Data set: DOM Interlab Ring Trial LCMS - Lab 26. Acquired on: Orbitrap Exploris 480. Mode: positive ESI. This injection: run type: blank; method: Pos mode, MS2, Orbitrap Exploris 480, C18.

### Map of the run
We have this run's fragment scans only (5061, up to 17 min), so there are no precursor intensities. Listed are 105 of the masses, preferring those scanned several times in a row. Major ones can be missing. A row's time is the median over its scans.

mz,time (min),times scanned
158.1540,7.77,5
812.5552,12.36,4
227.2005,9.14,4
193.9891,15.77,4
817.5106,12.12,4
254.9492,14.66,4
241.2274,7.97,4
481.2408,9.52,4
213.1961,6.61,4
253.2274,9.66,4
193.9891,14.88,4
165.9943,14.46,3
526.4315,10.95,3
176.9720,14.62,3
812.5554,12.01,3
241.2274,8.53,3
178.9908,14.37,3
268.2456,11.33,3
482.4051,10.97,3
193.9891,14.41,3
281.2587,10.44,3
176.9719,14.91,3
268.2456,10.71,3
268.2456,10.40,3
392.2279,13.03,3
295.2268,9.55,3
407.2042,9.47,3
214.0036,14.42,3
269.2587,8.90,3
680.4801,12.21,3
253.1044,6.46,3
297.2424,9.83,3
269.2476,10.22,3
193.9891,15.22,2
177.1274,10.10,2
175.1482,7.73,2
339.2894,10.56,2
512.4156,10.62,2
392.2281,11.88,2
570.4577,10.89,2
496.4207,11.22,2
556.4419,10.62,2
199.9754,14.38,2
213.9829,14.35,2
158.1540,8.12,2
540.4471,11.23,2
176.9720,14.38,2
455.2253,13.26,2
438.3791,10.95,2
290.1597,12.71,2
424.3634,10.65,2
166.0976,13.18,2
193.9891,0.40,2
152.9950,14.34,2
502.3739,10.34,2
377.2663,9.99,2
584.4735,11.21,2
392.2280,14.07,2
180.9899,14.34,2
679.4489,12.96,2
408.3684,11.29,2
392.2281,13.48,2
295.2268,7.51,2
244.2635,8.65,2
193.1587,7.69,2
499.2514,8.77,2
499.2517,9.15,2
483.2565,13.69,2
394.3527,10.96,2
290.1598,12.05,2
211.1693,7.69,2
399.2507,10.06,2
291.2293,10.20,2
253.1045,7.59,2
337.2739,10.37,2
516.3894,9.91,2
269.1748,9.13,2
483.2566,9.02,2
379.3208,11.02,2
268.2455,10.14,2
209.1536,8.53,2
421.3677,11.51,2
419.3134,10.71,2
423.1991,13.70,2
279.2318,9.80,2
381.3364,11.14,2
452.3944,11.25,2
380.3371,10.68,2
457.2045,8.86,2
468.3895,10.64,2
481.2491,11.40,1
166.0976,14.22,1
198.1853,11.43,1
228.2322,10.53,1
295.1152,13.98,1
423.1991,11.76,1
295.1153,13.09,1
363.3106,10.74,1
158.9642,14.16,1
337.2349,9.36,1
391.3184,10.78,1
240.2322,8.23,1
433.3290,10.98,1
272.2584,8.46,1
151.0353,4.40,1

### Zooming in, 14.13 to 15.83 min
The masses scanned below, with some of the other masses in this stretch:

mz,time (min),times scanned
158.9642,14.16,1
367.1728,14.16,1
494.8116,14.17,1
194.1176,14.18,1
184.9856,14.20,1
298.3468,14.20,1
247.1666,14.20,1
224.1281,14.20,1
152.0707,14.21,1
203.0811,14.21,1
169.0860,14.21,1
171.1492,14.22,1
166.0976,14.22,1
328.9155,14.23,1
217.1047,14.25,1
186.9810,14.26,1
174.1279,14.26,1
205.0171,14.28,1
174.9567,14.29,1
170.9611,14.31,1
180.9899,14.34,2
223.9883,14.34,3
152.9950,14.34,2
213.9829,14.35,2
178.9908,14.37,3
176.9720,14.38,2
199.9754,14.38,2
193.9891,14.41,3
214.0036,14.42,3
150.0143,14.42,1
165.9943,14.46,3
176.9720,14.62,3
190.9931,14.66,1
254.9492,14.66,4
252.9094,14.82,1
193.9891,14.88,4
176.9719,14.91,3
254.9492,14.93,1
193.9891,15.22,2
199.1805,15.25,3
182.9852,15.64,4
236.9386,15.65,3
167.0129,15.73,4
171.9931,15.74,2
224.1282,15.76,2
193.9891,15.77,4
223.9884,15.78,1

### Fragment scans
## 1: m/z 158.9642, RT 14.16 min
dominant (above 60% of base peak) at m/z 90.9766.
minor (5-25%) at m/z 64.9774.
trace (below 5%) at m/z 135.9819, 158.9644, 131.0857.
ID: Likely salt cluster ion. Estimated probability 0.80.

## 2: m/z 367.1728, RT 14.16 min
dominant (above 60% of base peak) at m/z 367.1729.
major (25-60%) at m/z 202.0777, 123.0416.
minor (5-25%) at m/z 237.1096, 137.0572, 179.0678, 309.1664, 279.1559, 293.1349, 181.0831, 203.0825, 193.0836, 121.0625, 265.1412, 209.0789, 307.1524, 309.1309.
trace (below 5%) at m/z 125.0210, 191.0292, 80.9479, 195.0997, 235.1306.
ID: Ion C17H28NaO7+, likely [M+Na]+ of C17H28O7; structure open. Estimated probability 0.86.
Fragment ions: 121.0625 C6H10NaO+ | 123.0416 C5H8NaO2+ | 125.0210 C4H6NaO3+ | 137.0572 C6H10NaO2+ | 179.0678 C8H12NaO3+ | 181.0831 C8H14NaO3+ | 193.0836 C9H14NaO3+ | 195.0997 C9H16NaO3+ | 209.0789 C9H14NaO4+ | 235.1306 C12H20NaO3+ | 237.1096 C11H18NaO4+ | 265.1412 C13H22NaO4+ | 279.1559 C14H24NaO4+ | 293.1349 C14H22NaO5+ | 307.1524 C15H24NaO5+ | 309.1309 C14H22NaO6+ | 309.1664 C15H26NaO5+ | 367.1729 C17H28NaO7+ precursor

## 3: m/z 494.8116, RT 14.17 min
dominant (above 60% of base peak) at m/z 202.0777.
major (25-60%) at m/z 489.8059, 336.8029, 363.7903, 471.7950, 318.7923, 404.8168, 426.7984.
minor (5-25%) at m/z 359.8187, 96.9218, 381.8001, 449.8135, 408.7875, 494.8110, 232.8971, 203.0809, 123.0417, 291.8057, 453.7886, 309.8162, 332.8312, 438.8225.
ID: Likely inorganic or metal-containing ion. Estimated probability 0.80.

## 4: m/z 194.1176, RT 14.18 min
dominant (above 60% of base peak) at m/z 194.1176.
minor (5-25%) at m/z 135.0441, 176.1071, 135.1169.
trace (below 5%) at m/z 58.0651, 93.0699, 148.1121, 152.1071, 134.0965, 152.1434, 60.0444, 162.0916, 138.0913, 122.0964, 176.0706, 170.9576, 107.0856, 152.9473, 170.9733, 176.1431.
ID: Ion C11H16NO2+, likely [M+H]+ of C11H15NO2; structure open. Estimated probability 0.88.
Possible structures for C11H15NO2 [M+H]+ (probability): Methedrone, CNC(C)C(=O)c1ccc(OC)cc1: 13% | something else: 87%
Fragment ions: 58.0651 C3H8N+ | 60.0444 C2H6NO+ | 93.0699 C7H9+ | 107.0856 C8H11+ | 122.0964 C8H12N+ | 134.0965 C9H12N+ | 135.0441 C8H7O2+ | 135.1169 C10H15+ | 138.0913 C8H12NO+ | 148.1121 C10H14N+ | 152.1071 C9H14NO+ | 162.0916 C10H12NO+ | 176.1071 C11H14NO+ | 194.1176 C11H16NO2+ precursor

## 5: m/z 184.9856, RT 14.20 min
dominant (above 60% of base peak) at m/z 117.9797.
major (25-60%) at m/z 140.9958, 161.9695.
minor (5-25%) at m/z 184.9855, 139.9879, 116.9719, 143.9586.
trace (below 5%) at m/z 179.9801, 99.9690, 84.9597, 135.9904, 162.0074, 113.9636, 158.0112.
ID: Likely inorganic or metal-containing ion. Estimated probability 0.80.

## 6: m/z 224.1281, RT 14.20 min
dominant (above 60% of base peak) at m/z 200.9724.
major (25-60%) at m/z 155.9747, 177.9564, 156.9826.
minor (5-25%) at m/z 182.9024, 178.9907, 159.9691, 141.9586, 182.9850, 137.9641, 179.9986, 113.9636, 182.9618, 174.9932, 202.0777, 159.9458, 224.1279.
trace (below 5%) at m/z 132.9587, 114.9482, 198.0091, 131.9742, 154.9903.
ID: Ion formula probably C12H18NO3+. Another ion of the same compound would help confirm this. Some main peaks are unassigned, so the spectrum may be mixed.

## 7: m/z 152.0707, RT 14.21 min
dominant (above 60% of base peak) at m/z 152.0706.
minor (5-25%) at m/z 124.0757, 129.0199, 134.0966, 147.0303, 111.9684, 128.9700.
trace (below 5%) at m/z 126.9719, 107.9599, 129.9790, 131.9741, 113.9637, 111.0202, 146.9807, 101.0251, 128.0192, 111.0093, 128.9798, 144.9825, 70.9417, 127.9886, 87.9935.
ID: Ion formula probably C8H10NO2+.

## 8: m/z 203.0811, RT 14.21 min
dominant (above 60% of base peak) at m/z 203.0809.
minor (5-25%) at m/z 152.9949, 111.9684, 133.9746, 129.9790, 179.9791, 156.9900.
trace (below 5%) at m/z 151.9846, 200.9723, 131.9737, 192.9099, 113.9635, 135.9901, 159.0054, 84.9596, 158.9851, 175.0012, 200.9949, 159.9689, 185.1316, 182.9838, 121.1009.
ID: By mass alone: 121.1009 C9H13+. No confident formula. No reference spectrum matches.

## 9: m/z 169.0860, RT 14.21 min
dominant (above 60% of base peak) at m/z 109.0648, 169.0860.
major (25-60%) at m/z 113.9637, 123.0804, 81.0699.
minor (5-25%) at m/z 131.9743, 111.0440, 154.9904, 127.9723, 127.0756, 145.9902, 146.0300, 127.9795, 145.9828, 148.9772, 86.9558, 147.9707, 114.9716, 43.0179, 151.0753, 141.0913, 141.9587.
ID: Ion C9H13O3+, likely [M+H]+ of C9H12O3; structure open. Estimated probability 0.81.
Possible structures for C9H12O3 [M+H]+ (probability): 3-methyl-2-(3-oxobutyl)-2H-furan-5-one, CC(=O)CCC1OC(=O)C=C1C: 6% | Epoxyoxophorone, CC1(C)CC(=O)C2OC2(C)C1=O: 4% | something else: 90%
Fragment ions: 43.0179 C2H3O+ | 81.0699 C6H9+ | 109.0648 C7H9O+ | 111.0440 C6H7O2+ | 127.0756 C7H11O2+ | 141.0913 C8H13O2+ | 151.0753 C9H11O2+ | 169.0860 C9H13O3+ precursor

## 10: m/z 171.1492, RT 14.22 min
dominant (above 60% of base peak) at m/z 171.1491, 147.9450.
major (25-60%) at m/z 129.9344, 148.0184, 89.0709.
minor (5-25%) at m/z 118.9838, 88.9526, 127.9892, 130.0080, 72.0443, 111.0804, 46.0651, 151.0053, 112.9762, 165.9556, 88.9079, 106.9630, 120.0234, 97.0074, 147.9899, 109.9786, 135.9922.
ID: Ion formula probably C9H19N2O+.

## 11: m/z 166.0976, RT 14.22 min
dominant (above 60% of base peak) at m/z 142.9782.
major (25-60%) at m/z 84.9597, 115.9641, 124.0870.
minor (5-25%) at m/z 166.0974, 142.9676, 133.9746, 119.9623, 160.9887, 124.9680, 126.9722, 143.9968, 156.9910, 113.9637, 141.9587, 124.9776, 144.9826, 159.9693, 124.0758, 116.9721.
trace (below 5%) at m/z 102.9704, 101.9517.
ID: The ion is C8H12N3O+. This scan alone may not settle the call. Some main peaks are unassigned, so the spectrum may be mixed.

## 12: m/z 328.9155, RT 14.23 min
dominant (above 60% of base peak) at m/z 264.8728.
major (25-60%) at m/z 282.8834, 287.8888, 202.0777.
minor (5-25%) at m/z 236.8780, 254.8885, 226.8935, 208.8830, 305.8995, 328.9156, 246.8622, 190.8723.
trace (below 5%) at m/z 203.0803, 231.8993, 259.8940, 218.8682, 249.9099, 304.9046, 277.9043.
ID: Likely inorganic or metal-containing ion. Estimated probability 0.80.

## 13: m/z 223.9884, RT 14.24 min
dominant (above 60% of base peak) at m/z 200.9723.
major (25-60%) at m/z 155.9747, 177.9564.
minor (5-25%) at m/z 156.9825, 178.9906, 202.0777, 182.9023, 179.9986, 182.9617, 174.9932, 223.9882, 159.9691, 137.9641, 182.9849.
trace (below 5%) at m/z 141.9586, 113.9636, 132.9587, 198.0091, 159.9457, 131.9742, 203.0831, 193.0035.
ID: Likely inorganic or metal-containing ion. Estimated probability 0.80.

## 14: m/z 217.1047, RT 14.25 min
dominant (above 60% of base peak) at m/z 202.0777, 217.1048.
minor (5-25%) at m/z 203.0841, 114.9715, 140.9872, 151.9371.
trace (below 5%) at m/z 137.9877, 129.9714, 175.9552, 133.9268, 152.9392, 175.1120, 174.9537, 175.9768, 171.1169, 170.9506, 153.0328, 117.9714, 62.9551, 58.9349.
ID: Likely inorganic or metal-containing ion. This scan alone may not settle the call. Estimated probability 0.78.

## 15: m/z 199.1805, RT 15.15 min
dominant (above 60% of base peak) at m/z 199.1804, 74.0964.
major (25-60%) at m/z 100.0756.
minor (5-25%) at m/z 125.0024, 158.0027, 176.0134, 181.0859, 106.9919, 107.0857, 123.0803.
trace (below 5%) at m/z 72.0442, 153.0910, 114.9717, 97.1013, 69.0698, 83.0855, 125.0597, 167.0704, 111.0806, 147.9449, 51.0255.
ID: [M+H]+ of C11H22N2O; a weak lead is 3-cyclohexyl-1,1-diethylurea, CCN(CC)C(=O)NC1CCCCC1 or something close to it. Estimated probability 0.50. Class: Organic carbonic acids and derivatives.
Possible structures for C11H22N2O [M+H]+ (probability): 3-cyclohexyl-1,1-diethylurea, CCN(CC)C(=O)NC1CCCCC1: 32% | something else: 68%
Fragment ions: 74.0964 C4H12N+ | 100.0756 C5H10NO+ | 107.0857 C8H11+ | 199.1804 C11H23N2O+ precursor

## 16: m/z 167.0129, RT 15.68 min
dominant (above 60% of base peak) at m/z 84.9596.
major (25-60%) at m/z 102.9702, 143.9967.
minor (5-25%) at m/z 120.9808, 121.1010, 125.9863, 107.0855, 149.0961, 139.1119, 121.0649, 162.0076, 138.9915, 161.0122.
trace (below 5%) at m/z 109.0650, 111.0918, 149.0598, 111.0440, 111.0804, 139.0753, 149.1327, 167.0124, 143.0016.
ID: Likely inorganic or metal-containing ion. This scan alone may not settle the call. Estimated probability 0.78.

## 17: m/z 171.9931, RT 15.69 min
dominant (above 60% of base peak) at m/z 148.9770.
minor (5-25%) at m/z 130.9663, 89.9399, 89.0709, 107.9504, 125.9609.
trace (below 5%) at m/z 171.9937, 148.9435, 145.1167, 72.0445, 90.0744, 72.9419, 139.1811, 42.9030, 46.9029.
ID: Likely inorganic or metal-containing ion. Estimated probability 0.80.

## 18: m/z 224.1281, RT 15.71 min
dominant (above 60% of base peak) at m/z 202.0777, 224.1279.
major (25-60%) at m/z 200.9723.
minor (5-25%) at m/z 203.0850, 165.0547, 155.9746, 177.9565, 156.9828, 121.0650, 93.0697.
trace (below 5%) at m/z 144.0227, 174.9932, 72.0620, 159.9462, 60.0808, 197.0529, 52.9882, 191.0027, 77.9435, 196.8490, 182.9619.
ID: Ion formula probably C12H18NO3+. The call may need more than this one scan. Some main peaks are unassigned, so the spectrum may be mixed.

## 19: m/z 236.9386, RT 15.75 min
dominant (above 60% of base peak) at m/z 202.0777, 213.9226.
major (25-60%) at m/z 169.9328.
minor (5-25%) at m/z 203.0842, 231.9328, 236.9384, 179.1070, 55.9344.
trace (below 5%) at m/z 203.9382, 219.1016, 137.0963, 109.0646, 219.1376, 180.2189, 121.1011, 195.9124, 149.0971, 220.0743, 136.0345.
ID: Likely inorganic or metal-containing ion. Estimated probability 0.80.

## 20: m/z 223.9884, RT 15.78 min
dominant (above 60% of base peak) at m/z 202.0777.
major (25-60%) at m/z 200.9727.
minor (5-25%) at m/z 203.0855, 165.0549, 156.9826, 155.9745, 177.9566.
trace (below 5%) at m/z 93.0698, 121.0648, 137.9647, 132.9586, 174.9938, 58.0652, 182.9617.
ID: Likely metal adduct ion. Estimated probability 0.80.

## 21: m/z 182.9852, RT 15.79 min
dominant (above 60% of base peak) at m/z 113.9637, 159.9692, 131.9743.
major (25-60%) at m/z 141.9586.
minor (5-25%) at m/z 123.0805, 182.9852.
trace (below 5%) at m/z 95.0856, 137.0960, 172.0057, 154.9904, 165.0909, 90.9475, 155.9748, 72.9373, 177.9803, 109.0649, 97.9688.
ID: Likely inorganic or metal-containing ion. Estimated probability 0.80.

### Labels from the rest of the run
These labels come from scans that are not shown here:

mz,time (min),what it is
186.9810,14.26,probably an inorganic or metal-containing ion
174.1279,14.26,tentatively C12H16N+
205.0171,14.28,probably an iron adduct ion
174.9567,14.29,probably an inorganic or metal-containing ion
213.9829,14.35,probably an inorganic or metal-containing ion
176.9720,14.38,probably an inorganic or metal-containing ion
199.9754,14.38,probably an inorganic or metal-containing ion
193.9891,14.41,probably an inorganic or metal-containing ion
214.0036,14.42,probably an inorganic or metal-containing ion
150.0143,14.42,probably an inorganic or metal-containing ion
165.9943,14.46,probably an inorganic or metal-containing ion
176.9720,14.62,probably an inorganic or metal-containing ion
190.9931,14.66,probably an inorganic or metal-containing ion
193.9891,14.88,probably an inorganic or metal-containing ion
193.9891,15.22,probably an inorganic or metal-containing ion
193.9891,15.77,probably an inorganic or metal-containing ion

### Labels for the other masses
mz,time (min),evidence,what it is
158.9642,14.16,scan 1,probably a salt cluster ion
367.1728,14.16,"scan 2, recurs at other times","probably C17H28O7 [M+Na]+ (perhaps background, or a peak's tail)"
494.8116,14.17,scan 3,probably an inorganic or metal-containing ion
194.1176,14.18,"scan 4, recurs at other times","probably C11H15NO2 [M+H]+ (perhaps background, or a peak's tail)"
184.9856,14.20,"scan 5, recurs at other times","probably an inorganic or metal-containing ion (perhaps background, or a peak's tail)"
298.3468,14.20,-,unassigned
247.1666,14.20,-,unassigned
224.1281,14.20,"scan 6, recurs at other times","tentatively C12H18NO3+ (the spectrum may be mixed) (perhaps background, or a peak's tail)"
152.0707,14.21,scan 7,tentatively C8H10NO2+
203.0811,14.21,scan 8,unassigned
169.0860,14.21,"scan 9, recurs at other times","probably C9H12O3 [M+H]+ (perhaps background, or a peak's tail)"
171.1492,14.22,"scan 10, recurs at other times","tentatively C9H19N2O+ (perhaps background, or a peak's tail)"
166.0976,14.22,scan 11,probably C8H12N3O+ (the spectrum may be mixed)
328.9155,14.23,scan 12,probably an inorganic or metal-containing ion
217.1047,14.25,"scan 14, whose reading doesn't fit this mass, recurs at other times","unassigned (perhaps background, or a peak's tail)"
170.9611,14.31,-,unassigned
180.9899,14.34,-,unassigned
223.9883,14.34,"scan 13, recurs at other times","probably an inorganic or metal-containing ion (perhaps background, or a peak's tail)"
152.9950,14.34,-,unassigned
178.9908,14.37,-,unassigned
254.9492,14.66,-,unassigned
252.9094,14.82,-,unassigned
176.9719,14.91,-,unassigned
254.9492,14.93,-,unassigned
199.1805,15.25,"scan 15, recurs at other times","tentatively 3-cyclohexyl-1,1-diethylurea or an isomer, C11H22N2O [M+H]+ (perhaps background, or a peak's tail)"
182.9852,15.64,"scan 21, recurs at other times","probably an inorganic or metal-containing ion (perhaps background, or a peak's tail)"
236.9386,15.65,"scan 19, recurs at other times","probably an inorganic or metal-containing ion (perhaps background, or a peak's tail)"
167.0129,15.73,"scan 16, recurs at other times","probably an inorganic or metal-containing ion (perhaps background, or a peak's tail)"
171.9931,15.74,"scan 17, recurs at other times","probably an inorganic or metal-containing ion (perhaps background, or a peak's tail)"
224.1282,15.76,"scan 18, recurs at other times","tentatively C12H18NO3+ (the spectrum may be mixed) (perhaps background, or a peak's tail)"
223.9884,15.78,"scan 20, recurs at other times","probably a metal adduct ion (perhaps background, or a peak's tail)"